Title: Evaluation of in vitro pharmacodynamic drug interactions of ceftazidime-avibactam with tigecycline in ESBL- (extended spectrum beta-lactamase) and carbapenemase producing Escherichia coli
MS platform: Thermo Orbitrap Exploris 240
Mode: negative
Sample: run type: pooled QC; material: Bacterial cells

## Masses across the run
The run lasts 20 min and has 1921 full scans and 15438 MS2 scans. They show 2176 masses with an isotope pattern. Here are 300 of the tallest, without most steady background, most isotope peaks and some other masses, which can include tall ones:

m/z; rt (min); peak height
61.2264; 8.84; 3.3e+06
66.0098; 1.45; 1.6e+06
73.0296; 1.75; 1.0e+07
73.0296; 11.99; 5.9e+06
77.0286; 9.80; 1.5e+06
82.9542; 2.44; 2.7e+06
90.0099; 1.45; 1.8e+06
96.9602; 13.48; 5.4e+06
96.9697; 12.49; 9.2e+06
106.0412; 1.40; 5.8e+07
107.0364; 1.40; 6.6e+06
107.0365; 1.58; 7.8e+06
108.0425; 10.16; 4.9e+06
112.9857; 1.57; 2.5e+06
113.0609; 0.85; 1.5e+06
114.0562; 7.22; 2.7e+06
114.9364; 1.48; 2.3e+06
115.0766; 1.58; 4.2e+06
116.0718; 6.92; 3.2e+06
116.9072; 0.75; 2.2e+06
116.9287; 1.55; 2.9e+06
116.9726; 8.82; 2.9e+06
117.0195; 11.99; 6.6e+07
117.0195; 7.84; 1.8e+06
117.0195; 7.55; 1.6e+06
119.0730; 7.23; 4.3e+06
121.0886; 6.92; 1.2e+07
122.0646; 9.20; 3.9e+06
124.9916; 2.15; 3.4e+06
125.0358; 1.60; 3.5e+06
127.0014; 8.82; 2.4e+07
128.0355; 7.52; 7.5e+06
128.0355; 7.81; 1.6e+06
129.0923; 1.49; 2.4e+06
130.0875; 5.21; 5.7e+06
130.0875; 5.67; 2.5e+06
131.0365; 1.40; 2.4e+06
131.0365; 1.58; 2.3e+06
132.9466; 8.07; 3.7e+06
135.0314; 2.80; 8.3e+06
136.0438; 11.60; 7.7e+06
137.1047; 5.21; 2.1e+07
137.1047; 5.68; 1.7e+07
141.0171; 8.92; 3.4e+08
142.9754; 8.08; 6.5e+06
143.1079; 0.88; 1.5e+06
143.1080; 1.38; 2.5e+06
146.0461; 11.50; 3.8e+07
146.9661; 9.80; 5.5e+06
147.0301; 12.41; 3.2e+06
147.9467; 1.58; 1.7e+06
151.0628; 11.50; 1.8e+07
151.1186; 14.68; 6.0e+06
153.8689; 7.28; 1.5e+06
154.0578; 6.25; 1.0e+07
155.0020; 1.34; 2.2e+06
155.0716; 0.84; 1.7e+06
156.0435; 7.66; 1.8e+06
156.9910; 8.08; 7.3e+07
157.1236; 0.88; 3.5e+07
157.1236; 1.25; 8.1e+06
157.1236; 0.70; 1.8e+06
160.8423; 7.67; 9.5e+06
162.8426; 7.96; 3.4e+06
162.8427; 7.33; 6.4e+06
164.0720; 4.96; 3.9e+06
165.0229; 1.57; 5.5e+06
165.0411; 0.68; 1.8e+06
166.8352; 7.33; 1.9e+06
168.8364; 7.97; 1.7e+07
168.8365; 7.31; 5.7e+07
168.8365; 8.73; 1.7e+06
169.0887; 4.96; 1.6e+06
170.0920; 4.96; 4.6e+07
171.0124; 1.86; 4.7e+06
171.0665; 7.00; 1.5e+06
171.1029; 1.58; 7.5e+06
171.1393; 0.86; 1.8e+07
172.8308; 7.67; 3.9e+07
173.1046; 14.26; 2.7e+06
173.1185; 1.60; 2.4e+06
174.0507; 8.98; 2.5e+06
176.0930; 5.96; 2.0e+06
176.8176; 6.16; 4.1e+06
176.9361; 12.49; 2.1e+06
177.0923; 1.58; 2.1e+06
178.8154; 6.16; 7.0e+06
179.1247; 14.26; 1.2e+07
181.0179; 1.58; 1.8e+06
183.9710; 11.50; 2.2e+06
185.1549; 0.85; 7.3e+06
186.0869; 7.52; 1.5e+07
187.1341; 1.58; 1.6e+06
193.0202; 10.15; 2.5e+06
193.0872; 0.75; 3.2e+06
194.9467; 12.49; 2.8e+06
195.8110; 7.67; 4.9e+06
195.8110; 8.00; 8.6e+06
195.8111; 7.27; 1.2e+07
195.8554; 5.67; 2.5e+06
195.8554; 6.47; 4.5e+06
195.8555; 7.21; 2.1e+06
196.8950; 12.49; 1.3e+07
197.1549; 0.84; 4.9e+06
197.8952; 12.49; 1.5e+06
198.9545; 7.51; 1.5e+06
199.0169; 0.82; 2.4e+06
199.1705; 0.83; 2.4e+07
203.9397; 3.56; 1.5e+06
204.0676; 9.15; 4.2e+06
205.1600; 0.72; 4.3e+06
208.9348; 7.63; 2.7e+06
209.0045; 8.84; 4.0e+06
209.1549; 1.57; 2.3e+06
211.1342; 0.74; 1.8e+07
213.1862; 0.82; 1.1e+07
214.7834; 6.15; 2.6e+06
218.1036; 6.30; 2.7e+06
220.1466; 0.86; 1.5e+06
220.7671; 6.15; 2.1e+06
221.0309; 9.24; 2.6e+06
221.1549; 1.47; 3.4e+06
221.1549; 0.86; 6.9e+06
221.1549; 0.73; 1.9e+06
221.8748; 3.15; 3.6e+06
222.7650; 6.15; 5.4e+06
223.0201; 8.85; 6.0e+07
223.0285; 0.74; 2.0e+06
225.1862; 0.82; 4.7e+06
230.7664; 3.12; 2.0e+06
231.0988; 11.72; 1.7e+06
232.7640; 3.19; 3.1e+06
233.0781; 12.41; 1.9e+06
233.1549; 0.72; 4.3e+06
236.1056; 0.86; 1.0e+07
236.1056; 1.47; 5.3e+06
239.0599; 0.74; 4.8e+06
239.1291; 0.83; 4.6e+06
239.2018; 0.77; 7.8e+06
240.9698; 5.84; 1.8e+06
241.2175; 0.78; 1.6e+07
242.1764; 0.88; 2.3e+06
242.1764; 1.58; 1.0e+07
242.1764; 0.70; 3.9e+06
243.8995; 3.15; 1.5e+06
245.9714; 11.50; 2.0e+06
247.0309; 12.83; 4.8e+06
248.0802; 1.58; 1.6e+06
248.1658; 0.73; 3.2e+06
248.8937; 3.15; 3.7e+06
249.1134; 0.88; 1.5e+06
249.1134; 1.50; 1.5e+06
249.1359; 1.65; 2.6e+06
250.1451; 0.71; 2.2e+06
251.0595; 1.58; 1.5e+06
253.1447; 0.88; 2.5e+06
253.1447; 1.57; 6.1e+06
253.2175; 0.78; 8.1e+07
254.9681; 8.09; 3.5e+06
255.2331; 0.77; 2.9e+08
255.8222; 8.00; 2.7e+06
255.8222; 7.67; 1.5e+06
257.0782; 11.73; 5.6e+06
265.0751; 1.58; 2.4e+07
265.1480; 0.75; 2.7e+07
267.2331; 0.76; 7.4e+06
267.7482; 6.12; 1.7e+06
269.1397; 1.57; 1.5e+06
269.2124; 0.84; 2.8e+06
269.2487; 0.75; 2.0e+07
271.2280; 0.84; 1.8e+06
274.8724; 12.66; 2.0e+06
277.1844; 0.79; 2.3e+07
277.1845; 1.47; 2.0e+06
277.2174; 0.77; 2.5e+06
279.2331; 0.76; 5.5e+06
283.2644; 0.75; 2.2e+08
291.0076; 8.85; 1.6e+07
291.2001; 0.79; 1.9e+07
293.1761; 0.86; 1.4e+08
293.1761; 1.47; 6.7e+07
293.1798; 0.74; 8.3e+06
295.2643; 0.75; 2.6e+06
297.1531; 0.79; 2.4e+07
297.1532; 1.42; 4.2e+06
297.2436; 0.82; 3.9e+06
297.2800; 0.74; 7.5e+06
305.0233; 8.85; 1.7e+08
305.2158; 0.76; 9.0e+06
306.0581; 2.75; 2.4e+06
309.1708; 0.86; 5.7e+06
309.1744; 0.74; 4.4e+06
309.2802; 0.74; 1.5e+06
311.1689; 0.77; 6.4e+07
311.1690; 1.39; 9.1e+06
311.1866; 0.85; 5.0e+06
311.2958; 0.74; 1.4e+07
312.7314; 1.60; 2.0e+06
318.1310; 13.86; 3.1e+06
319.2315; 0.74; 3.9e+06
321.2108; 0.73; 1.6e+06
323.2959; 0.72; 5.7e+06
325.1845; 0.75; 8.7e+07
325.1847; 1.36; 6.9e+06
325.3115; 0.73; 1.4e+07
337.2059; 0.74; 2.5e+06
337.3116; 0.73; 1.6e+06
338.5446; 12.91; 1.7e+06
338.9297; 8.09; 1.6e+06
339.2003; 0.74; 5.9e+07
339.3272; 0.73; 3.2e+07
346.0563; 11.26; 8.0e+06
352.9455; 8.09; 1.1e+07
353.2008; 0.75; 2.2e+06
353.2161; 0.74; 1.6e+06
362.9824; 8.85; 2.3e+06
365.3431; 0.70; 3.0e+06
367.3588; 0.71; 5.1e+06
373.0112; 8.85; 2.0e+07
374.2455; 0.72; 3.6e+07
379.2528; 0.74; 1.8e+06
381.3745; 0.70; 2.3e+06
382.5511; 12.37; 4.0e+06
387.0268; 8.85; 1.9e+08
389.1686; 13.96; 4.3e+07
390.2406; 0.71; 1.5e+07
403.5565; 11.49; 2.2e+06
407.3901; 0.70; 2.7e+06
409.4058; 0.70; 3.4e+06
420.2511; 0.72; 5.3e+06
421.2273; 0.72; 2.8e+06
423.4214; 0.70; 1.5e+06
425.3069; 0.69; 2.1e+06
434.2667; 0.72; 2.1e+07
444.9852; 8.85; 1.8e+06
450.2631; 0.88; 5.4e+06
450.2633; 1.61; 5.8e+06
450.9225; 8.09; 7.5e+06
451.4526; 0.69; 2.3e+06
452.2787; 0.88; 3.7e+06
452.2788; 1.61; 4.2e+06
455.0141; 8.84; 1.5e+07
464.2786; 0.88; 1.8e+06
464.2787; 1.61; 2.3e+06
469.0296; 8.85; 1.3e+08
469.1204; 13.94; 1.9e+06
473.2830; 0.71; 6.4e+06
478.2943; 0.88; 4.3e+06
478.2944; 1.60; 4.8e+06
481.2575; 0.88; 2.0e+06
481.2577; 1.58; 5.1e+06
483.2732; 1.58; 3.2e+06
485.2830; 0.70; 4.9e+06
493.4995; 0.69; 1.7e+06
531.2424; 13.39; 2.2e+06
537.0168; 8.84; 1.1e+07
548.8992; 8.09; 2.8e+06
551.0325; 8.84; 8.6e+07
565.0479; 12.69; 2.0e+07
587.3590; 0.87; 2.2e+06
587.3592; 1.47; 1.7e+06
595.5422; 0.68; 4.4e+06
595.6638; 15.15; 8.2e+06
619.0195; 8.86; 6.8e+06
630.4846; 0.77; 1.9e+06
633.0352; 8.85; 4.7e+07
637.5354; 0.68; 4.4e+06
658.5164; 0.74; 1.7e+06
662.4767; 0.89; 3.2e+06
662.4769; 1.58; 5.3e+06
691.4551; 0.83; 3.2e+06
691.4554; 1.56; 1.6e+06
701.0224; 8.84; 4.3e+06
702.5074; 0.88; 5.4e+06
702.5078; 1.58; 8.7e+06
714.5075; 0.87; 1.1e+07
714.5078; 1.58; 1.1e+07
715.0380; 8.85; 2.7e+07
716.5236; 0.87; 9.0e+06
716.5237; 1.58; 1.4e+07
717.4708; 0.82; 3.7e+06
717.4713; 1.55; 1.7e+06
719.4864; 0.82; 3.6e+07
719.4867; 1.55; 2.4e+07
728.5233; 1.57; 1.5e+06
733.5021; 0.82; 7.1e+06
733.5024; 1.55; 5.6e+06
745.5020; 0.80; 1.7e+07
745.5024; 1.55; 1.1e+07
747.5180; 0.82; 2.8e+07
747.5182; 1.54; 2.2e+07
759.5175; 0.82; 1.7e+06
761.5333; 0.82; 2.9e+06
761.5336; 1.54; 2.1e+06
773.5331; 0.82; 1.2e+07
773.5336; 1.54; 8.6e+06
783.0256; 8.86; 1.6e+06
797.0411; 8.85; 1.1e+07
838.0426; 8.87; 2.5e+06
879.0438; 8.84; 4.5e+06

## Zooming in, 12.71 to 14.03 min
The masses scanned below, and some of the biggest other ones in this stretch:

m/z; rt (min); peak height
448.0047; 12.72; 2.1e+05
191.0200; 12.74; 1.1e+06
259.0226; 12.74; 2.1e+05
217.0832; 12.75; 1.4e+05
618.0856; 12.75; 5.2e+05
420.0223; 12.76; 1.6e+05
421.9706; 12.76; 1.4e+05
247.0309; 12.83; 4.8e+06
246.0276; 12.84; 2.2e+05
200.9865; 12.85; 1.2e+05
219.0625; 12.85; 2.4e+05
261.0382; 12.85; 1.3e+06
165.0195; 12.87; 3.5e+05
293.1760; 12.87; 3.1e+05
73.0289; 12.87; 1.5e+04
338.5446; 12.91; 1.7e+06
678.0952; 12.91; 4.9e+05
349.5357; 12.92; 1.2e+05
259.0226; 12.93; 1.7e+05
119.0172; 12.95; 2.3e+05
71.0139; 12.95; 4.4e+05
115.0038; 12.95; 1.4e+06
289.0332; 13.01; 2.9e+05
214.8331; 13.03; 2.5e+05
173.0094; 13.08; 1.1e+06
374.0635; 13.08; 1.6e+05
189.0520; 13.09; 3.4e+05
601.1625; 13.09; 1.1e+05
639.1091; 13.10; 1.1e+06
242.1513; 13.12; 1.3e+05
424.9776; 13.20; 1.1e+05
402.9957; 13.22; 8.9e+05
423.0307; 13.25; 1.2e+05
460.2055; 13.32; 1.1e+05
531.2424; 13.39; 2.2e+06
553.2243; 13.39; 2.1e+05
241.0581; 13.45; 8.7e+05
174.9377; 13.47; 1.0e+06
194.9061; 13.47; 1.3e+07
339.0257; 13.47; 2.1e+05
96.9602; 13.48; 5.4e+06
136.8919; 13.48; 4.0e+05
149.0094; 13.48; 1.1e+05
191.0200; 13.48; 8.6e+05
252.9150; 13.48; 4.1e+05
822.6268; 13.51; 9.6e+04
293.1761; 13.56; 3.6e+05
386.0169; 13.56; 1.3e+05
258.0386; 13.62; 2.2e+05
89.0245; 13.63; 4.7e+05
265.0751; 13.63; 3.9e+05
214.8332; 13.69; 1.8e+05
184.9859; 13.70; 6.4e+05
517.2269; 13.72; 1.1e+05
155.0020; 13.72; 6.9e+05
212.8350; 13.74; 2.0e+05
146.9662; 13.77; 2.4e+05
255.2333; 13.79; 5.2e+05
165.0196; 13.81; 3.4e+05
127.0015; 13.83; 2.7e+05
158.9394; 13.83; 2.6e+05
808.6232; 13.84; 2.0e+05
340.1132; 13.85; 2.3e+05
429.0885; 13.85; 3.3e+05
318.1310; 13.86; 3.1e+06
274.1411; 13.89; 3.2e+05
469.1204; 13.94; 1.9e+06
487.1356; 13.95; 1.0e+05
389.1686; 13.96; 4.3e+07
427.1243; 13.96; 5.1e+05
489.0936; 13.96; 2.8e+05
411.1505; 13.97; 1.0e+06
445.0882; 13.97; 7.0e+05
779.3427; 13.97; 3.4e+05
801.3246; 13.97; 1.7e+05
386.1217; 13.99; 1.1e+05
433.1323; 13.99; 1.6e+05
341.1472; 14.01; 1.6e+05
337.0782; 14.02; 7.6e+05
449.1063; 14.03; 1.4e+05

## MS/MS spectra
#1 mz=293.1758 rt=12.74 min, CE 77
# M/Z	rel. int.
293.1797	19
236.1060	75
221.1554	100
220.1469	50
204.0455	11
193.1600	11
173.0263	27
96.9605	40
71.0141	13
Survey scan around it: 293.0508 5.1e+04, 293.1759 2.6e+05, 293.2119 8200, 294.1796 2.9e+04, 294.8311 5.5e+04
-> Ion formula C17H25O4-; adduct and structure open.
Assigned peaks:
236.1060 C13H16O4-•
221.1554 C14H21O2-
220.1469 C14H20O2-•
193.1600 C13H21O-
71.0141 C3H3O2-

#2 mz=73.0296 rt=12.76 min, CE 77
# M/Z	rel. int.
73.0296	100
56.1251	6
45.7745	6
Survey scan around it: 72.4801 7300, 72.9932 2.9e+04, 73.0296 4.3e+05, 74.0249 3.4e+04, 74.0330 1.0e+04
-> Ion formula C3H5O2-; adduct and structure open. A better scan would help confirm this.

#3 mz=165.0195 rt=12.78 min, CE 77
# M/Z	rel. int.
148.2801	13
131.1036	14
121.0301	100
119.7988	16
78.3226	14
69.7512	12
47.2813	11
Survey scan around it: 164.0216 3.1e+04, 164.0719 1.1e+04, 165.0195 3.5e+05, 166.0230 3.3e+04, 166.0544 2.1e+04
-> Likely formula C8H6O4 ([M-H]-, ion C8H5O4-). A better scan would help confirm this.
Assigned peaks:
121.0301 C7H5O2-

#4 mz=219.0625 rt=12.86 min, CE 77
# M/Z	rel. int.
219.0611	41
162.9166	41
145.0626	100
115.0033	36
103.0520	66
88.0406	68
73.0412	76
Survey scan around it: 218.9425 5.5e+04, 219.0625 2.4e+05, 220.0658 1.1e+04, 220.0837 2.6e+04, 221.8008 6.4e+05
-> Ion formula C7H11N2O6-; adduct and structure open. Class: Carboxylic acids and derivatives.
Assigned peaks:
219.0611 precursor
145.0626 C5H9N2O3-
115.0033 C4H3O4-
103.0520 C3H7N2O2-
88.0406 C3H6NO2-
73.0412 C2H5N2O-

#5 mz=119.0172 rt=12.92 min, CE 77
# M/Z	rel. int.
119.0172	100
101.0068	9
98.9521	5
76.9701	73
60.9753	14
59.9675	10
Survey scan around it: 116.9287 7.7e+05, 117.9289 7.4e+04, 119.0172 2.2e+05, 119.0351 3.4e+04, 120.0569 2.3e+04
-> Ion formula probably C4H7O2S-.
Assigned peaks:
119.0172 precursor
101.0068 C4H5OS-
76.9701 CHO2S-
60.9753 CHOS-

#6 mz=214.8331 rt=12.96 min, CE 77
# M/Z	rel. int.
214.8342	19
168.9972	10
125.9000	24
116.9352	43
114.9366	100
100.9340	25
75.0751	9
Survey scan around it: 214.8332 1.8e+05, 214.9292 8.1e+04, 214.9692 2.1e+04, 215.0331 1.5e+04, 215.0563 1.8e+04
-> Likely inorganic or metal-containing ion.

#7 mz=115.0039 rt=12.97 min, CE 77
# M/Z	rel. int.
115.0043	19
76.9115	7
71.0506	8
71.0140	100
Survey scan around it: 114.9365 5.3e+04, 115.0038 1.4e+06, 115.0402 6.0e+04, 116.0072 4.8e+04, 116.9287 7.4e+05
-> Likely formula C4H4O4 ([M-H]-, ion C4H3O4-).
Chance of each structure for C4H4O4 [M-H]-:
Fumaric acid, O=C(O)C=CC(=O)O, p=0.48
2-methyl-3-oxooxirane-2-carboxylic acid, CC1(C(=O)O)OC1=O, p=0.05
3-hydroxy-4-oxobut-2-enoic acid, O=CC(O)=CC(=O)O, p=0.05
not listed, p=0.42
Assigned peaks:
115.0043 precursor
71.0140 C3H3O2-

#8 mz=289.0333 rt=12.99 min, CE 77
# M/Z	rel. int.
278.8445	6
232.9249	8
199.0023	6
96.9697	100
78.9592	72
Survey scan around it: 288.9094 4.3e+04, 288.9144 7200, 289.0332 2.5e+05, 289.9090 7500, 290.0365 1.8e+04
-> Likely formula C7H15O10P ([M-H]-, ion C7H14O10P-).
Chance of each structure for C7H15O10P [M-H]-:
O=CC(O)C(O)C(O)C(O)C(O)COP(=O)(O)O, p=0.11
O=P(O)(O)OCC1OC(O)(CO)C(O)C(O)C1O, p=0.06
not listed, p=0.83
Assigned peaks:
199.0023 C4H8O7P-
96.9697 H2O4P-
78.9592 O3P-

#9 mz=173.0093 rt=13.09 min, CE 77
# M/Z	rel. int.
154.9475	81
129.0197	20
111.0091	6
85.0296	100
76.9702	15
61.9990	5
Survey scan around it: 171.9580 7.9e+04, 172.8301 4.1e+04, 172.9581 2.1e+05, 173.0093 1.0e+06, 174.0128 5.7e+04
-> Ion formula C6H5O6-; adduct and structure open.
Assigned peaks:
129.0197 C5H5O4-
111.0091 C5H3O3-
85.0296 C4H5O2-

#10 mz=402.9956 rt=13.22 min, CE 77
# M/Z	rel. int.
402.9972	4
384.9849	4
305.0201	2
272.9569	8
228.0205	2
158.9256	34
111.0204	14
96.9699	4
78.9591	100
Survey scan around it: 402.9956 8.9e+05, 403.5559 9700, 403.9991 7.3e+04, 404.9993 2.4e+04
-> C9H14N2O12P2, seen as [M-H]-. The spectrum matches Uridine 5'-diphosphate, O=c1ccn(C2OC(COP(=O)(O)OP(=O)(O)O)C(O)C2O)c(=O)[nH]1 (MSI level 2).
Assigned peaks:
402.9972 precursor
272.9569 C5H7O9P2-
111.0204 C4H3N2O2- (piece *n1ccc(=O)[nH]c1=O)
96.9699 H2O4P- dihydrogen phosphate
78.9591 O3P- metaphosphate

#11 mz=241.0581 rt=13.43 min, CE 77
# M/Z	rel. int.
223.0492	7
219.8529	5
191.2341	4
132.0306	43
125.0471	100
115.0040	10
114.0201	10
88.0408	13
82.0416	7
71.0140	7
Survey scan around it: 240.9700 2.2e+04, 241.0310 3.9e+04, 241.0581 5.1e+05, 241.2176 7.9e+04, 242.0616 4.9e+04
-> Likely formula C8H10N4O5 ([M-H]-, ion C8H9N4O5-). Class: Carboxylic acids and derivatives.
Chance of each structure for C8H10N4O5 [M-H]-:
2-[[2-(1,2,4-triazol-1-yl)acetyl]amino]butanedioic acid, O=C(O)CC(NC(=O)Cn1cncn1)C(=O)O, p=0.38
2-[[2-(triazol-1-yl)acetyl]amino]butanedioic acid, O=C(O)CC(NC(=O)Cn1ccnn1)C(=O)O, p=0.04
not listed, p=0.58
Assigned peaks:
132.0306 C4H6NO4-
125.0471 C4H5N4O-
115.0040 C4H3O4-
114.0201 C4H4NO3-
88.0408 C3H6NO2-
82.0416 C3H4N3-
71.0140 C3H3O2-

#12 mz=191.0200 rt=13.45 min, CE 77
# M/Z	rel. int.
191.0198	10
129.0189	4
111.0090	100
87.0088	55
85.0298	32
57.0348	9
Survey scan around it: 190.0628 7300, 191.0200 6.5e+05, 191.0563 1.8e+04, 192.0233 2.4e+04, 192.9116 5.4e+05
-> [M-H]- of Citric acid (C6H8O7); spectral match. O=C(O)CC(O)(CC(=O)O)C(=O)O.
Assigned peaks:
191.0198 precursor
129.0189 C5H5O4-
111.0090 C5H3O3-
87.0088 C3H3O3-
85.0298 C4H5O2-
57.0348 C3H5O-

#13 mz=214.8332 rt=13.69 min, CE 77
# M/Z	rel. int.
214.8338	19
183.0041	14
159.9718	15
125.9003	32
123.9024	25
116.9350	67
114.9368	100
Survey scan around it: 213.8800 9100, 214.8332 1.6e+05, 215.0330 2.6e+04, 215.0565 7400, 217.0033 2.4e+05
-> Likely inorganic or metal-containing ion.

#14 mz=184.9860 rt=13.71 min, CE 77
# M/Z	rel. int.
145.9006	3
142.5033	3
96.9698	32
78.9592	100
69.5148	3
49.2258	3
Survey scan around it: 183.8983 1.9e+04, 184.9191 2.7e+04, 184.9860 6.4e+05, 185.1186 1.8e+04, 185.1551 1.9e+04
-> Likely formula C3H7O7P ([M-H]-, ion C3H6O7P-).
Chance of each structure for C3H7O7P [M-H]-:
3-phosphoglyceric acid, O=C(O)C(O)COP(=O)(O)O, p=0.48
2-phosphoglyceric acid, O=C(O)C(CO)OP(=O)(O)O, p=0.18
not listed, p=0.34
Assigned peaks:
96.9698 H2O4P-
78.9592 O3P-

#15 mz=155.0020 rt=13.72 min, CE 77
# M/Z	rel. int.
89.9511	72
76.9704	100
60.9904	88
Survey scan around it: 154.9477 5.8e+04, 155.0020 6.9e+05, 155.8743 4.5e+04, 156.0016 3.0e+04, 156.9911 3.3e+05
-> Ion formula C3H7O5S-; adduct and structure open.

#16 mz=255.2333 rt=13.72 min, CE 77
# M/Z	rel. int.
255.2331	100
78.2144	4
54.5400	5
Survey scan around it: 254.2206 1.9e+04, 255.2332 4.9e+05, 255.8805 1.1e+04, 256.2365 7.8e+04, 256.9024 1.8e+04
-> Ion formula probably C16H31O2-. A better scan would help confirm this.

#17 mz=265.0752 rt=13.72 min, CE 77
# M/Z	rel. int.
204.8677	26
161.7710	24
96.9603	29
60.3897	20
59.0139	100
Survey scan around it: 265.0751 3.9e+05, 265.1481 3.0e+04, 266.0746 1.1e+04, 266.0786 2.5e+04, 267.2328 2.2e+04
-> Ion formula probably C10H17O6S-.
Assigned peaks:
96.9603 HO4S-
59.0139 C2H3O2-

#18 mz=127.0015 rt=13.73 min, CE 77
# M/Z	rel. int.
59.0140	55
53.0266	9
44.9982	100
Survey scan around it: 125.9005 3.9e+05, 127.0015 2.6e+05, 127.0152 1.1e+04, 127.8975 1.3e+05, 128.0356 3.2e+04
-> Reads as salt cluster ion (C3H4O4Na-). A better scan would help confirm this.

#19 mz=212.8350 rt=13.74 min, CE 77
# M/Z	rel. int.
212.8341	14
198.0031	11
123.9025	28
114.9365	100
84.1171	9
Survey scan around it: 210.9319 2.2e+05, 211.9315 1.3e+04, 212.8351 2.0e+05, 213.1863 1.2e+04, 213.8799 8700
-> Likely inorganic or metal-containing ion.

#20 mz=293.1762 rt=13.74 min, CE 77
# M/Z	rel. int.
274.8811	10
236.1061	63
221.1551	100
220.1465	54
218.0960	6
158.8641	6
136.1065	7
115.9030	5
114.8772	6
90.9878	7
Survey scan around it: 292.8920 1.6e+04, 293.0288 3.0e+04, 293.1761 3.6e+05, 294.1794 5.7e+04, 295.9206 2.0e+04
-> Tentative formulas, best first: C17H25O4-, score 0.88.

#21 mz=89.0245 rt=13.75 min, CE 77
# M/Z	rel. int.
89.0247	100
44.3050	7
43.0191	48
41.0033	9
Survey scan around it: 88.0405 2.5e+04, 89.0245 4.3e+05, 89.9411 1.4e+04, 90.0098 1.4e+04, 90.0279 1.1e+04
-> Ion formula C3H5O3-; adduct and structure open.
Assigned peaks:
89.0247 precursor
43.0191 C2H3O-
41.0033 C2HO-

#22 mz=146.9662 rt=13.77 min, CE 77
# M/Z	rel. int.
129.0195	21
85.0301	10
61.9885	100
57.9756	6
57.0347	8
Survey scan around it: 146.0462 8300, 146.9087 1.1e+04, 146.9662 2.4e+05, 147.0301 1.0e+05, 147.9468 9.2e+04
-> Unknown.

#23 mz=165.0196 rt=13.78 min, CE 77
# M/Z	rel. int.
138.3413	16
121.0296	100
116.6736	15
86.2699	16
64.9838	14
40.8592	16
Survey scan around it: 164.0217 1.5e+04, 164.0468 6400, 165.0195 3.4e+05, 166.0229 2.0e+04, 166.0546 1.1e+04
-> Likely formula C8H6O4 ([M-H]-, ion C8H5O4-). A better scan would help confirm this.
Assigned peaks:
121.0296 C7H5O2-

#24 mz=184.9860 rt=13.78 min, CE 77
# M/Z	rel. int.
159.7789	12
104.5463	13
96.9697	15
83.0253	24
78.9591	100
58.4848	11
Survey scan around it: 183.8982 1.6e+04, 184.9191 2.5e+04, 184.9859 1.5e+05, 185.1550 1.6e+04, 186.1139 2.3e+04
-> Likely formula C3H7O7P ([M-H]-, ion C3H6O7P-).
Chance of each structure for C3H7O7P [M-H]-:
3-phosphoglyceric acid, O=C(O)C(O)COP(=O)(O)O, p=0.48
2-phosphoglyceric acid, O=C(O)C(CO)OP(=O)(O)O, p=0.19
(3,3-dihydroxy-2-oxopropyl) dihydrogen phosphate, O=C(COP(=O)(O)O)C(O)O, p=0.06
not listed, p=0.27
Assigned peaks:
96.9697 H2O4P-
78.9591 O3P-

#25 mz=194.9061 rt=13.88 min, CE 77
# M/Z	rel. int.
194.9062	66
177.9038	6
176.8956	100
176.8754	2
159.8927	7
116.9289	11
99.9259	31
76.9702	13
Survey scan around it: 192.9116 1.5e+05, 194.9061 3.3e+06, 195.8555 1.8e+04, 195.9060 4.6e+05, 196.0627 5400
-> Likely inorganic or metal-containing ion.

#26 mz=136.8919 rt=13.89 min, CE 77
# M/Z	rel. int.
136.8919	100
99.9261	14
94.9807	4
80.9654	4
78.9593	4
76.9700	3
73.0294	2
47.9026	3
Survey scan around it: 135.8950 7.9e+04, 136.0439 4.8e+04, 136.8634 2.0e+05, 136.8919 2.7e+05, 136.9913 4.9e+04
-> Likely inorganic or metal-containing ion. The spectrum may be mixed.

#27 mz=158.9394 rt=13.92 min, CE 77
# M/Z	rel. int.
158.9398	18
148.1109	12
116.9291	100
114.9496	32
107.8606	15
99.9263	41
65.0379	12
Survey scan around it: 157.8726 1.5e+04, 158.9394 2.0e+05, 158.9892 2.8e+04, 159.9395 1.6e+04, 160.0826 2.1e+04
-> Likely metal adduct ion.

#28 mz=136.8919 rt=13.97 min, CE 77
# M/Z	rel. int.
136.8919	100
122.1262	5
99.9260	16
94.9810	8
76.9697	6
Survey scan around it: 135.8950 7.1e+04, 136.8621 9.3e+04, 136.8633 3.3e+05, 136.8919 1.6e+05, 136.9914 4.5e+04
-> Likely inorganic or metal-containing ion. A better scan would help confirm this. The spectrum may be mixed.

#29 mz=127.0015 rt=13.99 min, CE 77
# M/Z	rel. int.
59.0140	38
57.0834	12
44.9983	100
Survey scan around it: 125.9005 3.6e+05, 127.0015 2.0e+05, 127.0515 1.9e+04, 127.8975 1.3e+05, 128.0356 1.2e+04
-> Reads as salt cluster ion (C3H4O4Na-). A better scan would help confirm this.

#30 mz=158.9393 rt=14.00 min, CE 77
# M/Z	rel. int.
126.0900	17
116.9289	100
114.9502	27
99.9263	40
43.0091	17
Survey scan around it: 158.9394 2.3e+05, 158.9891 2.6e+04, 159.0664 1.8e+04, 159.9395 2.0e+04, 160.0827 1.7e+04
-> Likely metal adduct ion.

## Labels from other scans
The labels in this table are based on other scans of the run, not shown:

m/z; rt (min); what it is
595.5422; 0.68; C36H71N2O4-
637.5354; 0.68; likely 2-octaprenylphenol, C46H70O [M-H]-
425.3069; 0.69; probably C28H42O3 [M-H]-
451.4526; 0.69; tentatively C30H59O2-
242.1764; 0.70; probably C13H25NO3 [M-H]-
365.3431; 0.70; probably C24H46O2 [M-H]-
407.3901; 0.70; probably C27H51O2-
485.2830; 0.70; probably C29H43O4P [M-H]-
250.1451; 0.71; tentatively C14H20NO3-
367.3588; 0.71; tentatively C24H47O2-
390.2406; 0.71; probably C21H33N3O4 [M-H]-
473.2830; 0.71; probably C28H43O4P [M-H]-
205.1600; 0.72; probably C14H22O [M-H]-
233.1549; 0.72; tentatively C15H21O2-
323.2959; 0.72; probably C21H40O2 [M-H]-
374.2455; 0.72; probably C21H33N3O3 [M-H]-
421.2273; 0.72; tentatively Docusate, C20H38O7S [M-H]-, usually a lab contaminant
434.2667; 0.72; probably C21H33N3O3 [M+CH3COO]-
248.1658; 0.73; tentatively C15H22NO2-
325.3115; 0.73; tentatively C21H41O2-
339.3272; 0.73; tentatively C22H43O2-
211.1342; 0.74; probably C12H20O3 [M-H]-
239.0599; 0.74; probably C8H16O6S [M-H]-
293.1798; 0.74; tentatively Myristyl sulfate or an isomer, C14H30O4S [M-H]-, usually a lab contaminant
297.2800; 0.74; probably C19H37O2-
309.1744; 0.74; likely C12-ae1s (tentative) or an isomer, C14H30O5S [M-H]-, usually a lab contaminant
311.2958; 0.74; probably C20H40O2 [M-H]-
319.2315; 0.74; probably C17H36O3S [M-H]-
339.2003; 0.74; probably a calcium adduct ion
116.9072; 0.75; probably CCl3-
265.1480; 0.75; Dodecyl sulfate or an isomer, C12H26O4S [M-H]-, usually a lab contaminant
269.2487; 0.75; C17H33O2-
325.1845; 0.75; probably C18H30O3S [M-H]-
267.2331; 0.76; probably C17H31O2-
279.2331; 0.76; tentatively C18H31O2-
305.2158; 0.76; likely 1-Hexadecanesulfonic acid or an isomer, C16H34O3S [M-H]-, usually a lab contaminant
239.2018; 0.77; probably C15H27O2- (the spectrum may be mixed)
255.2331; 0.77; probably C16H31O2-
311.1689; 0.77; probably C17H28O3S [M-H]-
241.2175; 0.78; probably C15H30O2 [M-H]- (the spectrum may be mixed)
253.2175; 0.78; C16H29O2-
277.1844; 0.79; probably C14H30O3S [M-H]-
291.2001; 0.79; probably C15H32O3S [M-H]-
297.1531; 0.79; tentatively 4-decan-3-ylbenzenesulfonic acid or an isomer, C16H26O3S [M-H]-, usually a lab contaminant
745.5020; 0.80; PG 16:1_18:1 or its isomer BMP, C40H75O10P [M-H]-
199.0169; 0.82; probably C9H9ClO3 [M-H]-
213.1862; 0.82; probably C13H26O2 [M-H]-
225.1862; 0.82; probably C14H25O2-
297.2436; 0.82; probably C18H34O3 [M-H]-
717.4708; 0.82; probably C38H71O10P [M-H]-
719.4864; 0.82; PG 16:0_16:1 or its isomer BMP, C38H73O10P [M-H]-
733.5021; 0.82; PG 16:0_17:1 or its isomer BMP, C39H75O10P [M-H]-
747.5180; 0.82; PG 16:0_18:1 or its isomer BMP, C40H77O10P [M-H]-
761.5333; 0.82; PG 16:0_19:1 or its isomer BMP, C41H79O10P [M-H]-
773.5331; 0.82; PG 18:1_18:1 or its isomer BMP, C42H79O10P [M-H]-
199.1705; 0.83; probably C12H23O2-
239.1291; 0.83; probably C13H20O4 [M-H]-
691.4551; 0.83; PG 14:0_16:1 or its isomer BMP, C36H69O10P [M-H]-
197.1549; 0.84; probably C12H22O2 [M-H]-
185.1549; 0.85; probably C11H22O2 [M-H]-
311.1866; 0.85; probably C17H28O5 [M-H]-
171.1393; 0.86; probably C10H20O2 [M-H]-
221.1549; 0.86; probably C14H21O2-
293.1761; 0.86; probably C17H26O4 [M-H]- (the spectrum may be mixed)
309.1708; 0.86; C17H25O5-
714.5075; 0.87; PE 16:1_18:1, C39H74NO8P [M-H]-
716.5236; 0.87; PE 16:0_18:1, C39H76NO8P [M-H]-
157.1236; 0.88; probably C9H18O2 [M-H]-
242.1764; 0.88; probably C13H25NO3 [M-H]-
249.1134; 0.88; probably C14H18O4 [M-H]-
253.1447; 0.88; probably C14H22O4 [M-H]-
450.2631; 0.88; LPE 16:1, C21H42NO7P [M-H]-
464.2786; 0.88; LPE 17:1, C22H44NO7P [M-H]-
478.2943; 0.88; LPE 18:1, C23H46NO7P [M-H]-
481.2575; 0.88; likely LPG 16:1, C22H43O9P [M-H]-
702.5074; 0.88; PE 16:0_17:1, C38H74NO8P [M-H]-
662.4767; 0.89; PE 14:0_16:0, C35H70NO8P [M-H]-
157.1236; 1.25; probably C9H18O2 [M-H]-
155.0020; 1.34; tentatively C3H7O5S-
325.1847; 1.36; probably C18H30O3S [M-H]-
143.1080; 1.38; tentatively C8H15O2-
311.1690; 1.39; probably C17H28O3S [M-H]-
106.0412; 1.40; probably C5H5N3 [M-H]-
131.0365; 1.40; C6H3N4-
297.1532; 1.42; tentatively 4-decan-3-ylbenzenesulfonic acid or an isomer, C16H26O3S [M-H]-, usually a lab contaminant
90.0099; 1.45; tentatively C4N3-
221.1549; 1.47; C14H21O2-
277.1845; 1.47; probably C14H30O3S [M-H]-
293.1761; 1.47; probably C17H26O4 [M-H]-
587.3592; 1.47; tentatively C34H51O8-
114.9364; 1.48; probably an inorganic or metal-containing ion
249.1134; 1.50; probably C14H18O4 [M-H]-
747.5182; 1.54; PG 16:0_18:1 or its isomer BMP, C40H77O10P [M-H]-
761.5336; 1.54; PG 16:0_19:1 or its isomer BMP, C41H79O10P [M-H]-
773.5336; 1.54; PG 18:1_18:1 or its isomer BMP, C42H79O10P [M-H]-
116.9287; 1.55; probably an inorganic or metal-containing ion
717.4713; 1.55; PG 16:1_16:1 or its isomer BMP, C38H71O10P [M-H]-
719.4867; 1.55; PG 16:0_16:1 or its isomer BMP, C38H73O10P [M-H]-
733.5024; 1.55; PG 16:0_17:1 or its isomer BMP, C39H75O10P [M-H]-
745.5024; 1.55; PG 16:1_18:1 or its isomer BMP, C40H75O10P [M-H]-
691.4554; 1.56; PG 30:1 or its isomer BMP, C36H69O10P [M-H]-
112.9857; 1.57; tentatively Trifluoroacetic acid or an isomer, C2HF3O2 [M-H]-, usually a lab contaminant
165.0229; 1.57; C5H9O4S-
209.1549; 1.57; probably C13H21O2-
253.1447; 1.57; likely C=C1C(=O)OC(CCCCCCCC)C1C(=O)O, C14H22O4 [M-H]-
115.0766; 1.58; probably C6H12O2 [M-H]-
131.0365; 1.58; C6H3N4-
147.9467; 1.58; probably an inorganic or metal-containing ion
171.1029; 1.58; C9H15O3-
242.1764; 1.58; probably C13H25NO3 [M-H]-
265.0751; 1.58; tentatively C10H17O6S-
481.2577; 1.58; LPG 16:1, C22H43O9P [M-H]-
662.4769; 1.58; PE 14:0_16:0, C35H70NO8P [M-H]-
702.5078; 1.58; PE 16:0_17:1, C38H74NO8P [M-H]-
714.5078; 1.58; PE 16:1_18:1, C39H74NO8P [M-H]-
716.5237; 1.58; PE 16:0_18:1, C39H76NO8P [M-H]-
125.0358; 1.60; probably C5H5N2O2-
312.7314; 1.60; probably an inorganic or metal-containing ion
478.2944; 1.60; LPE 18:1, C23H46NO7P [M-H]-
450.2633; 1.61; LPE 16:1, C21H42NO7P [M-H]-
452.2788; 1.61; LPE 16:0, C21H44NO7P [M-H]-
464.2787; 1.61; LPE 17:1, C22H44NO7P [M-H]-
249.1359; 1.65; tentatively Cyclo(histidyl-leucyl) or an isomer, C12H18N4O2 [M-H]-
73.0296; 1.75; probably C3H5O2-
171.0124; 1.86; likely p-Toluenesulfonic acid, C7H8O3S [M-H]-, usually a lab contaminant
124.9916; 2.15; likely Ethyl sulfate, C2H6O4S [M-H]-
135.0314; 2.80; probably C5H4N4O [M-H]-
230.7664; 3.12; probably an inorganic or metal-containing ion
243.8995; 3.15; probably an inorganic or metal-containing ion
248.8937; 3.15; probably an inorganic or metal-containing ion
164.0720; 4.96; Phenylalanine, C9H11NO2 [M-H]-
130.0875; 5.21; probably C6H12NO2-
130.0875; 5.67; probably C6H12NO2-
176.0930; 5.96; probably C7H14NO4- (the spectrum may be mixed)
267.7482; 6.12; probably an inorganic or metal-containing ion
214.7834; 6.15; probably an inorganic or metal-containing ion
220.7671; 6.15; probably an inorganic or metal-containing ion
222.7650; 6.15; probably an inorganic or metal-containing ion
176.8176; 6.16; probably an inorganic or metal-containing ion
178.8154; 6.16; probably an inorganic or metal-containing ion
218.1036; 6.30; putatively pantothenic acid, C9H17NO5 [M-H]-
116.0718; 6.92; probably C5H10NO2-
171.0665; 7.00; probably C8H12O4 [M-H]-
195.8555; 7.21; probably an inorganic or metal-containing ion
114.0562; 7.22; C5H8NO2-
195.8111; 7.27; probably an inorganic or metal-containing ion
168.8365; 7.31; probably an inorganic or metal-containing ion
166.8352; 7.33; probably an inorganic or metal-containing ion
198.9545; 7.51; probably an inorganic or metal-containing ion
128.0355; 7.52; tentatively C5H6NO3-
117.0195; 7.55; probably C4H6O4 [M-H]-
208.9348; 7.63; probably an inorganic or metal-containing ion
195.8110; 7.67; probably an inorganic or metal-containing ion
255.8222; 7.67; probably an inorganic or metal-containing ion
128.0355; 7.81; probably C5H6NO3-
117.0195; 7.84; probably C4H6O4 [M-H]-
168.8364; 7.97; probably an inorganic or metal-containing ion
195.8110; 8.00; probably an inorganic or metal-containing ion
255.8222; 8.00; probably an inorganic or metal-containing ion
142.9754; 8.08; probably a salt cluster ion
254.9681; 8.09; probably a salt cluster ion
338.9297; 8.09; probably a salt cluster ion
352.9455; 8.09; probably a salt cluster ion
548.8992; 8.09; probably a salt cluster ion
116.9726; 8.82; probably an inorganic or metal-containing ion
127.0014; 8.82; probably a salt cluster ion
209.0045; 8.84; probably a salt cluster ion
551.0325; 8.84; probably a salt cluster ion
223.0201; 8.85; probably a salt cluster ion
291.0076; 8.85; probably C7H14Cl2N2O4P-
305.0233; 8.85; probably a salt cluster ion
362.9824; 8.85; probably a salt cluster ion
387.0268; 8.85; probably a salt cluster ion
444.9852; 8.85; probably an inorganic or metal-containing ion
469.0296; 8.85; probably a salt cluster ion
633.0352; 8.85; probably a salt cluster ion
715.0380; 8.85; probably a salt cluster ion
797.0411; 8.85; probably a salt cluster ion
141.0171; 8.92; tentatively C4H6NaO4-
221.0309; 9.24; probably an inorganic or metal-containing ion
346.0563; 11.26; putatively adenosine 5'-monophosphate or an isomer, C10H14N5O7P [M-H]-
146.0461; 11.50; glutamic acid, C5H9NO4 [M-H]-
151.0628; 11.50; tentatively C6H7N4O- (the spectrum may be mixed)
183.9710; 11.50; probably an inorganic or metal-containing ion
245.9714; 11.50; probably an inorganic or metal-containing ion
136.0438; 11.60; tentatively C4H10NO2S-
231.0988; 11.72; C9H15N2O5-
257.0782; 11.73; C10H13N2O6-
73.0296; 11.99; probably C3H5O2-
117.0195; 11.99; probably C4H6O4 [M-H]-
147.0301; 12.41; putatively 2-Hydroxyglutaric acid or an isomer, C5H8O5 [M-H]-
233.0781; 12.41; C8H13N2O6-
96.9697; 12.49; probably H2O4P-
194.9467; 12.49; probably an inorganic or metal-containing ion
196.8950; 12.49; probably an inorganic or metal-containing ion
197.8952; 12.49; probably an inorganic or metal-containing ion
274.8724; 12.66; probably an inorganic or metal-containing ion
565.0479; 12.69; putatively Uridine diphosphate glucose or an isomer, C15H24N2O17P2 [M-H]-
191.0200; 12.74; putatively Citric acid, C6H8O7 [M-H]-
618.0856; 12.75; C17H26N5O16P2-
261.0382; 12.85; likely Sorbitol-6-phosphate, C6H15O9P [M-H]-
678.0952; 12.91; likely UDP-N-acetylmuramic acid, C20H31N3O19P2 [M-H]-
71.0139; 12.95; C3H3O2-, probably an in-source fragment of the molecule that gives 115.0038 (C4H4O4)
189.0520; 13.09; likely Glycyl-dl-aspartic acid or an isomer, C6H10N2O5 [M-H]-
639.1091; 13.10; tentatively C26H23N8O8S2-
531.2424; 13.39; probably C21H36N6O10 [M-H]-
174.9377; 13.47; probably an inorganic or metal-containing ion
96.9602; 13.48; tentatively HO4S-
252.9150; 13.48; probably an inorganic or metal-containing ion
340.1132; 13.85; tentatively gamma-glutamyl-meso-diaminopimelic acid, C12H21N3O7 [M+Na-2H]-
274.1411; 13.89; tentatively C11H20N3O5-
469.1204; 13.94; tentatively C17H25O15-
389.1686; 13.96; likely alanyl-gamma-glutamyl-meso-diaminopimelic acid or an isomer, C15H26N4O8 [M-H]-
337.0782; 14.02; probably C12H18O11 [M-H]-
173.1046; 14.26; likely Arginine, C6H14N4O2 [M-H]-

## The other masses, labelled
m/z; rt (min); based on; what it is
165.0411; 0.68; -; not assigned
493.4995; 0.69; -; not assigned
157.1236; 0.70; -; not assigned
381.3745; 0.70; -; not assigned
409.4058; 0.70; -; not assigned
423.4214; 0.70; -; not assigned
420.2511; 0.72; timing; probably [M+HCOO]- of the molecule that gives 374.2455 (C21H33N3O3)
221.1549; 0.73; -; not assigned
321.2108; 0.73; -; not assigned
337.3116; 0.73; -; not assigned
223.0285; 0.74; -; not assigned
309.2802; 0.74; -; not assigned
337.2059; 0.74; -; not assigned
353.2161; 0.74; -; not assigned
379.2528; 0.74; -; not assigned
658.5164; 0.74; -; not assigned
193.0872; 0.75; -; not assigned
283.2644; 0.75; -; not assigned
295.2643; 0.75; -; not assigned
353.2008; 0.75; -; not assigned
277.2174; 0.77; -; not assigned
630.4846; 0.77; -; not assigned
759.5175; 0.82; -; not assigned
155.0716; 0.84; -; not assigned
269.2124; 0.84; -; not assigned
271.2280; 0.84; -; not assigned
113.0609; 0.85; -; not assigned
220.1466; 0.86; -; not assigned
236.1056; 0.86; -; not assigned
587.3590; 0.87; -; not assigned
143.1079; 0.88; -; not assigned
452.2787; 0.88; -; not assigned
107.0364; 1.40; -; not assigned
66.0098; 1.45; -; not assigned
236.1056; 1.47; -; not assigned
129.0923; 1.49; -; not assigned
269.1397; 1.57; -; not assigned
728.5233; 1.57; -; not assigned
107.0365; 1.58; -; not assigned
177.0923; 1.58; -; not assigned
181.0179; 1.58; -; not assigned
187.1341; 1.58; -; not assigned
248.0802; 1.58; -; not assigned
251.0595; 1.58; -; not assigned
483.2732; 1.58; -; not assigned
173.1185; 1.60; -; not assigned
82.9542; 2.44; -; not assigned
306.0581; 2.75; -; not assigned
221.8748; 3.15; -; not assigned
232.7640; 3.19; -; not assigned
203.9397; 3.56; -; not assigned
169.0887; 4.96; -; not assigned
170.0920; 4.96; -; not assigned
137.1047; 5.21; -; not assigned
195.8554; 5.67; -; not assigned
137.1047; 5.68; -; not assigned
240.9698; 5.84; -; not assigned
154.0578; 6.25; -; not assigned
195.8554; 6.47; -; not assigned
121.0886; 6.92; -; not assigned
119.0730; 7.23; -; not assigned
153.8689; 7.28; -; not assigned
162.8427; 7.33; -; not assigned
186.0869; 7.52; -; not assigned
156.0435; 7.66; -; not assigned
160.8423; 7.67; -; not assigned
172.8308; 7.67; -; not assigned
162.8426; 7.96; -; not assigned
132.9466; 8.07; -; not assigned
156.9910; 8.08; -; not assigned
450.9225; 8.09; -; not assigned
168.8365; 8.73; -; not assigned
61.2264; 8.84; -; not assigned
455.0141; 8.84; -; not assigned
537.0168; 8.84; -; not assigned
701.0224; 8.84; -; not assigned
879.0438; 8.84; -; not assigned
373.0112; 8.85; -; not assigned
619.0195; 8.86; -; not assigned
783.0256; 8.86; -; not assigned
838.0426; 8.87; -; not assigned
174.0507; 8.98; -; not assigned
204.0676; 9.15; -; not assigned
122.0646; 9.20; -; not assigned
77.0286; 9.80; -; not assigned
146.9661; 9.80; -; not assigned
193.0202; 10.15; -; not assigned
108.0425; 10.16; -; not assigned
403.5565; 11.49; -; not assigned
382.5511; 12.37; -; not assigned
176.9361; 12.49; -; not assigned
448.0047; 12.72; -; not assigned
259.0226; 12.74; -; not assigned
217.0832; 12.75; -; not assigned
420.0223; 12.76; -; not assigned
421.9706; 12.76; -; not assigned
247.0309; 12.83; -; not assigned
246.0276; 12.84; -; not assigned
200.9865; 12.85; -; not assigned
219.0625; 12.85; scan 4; C7H11N2O6-
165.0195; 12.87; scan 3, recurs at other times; probably C8H6O4 [M-H]- (perhaps background, or a peak's tail)
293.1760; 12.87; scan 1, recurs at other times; C17H25O4- (perhaps background, or a peak's tail)
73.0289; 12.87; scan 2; probably C3H5O2-
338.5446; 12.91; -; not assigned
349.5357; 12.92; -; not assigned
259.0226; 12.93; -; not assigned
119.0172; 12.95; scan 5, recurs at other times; tentatively C4H7O2S- (perhaps background, or a peak's tail)
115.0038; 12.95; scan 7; probably C4H4O4 [M-H]-
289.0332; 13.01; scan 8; probably C7H15O10P [M-H]-
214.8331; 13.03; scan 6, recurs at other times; probably an inorganic or metal-containing ion (perhaps background, or a peak's tail)
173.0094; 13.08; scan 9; C6H5O6-
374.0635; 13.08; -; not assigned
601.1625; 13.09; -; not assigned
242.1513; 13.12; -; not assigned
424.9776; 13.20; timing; probably [M+Na-2H]- of the molecule that gives 402.9957 (putatively Uridine 5'-diphosphate)
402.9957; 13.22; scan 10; putatively Uridine 5'-diphosphate, C9H14N2O12P2 [M-H]-
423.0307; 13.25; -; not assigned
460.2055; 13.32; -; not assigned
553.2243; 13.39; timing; probably [M+Na-2H]- of the molecule that gives 531.2424 (C21H36N6O10)
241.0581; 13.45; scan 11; probably C8H10N4O5 [M-H]-
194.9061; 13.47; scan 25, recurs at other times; probably an inorganic or metal-containing ion (perhaps background, or a peak's tail)
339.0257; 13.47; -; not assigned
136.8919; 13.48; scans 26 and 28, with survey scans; probably an isotope peak of 134.8948
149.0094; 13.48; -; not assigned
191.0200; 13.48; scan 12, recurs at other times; putatively Citric acid, C6H8O7 [M-H]- (perhaps background, or a peak's tail)
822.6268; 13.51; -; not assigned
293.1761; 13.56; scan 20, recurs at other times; not assigned (perhaps background, or a peak's tail)
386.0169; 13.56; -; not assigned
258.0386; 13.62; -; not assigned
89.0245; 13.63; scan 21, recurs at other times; C3H5O3- (perhaps background, or a peak's tail)
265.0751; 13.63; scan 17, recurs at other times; tentatively C10H17O6S- (perhaps background, or a peak's tail)
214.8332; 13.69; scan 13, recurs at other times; probably an inorganic or metal-containing ion (perhaps background, or a peak's tail)
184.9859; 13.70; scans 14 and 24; probably C3H7O7P [M-H]-
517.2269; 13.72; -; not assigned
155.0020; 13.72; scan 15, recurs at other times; probably C3H7O5S- (perhaps background, or a peak's tail)
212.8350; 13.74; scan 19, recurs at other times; probably an inorganic or metal-containing ion (perhaps background, or a peak's tail)
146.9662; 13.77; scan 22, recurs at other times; not assigned (perhaps background, or a peak's tail)
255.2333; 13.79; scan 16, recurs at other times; tentatively C16H31O2- (perhaps background, or a peak's tail)
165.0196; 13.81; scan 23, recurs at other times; probably C8H6O4 [M-H]- (perhaps background, or a peak's tail)
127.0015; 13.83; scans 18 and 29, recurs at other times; probably a salt cluster ion (perhaps background, or a peak's tail)
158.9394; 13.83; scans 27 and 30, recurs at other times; probably a metal adduct ion (perhaps background, or a peak's tail)
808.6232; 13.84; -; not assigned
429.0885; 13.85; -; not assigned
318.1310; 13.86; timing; probably [M-H]- of the molecule that gives 340.1132 (tentatively gamma-glutamyl-meso-diaminopimelic acid)
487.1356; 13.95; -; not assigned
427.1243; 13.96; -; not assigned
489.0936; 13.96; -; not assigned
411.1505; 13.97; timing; probably [M+Na-2H]- of the molecule that gives 389.1686 (C15H26N4O8)
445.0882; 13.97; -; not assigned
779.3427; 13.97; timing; probably [2M-H]- of the molecule that gives 389.1686 (C15H26N4O8)
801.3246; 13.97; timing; probably [2M+Na-2H]- of the molecule that gives 389.1686 (C15H26N4O8)
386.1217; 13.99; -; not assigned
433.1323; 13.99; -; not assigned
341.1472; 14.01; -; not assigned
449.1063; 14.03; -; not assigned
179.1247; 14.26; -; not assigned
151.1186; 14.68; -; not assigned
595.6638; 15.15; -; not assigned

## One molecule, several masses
- At 0.72 min, 2 masses probably come from one molecule, C21H33N3O3: 374.2455 [M-H]- and 420.2511 [M+HCOO]-.
- At 12.95 min, 2 masses probably come from one molecule, C4H4O4: 115.0038 [M-H]- and 71.0139 fragment.
- At 13.22 min, 2 masses probably come from one molecule, putatively Uridine 5'-diphosphate (C9H14N2O12P2): 402.9957 [M-H]- and 424.9776 [M+Na-2H]-.
- At 13.39 min, 2 masses probably come from one molecule, C21H36N6O10: 531.2424 [M-H]- and 553.2243 [M+Na-2H]-.
- At 13.85 min, 2 masses probably come from one molecule, tentatively gamma-glutamyl-meso-diaminopimelic acid (C12H21N3O7): 340.1132 [M+Na-2H]- and 318.1310 [M-H]-.
- At 13.96 min, 4 masses probably come from one molecule, likely alanyl-gamma-glutamyl-meso-diaminopimelic acid or an isomer (C15H26N4O8): 389.1686 [M-H]-, 411.1505 [M+Na-2H]-, 779.3427 [2M-H]- and 801.3246 [2M+Na-2H]-.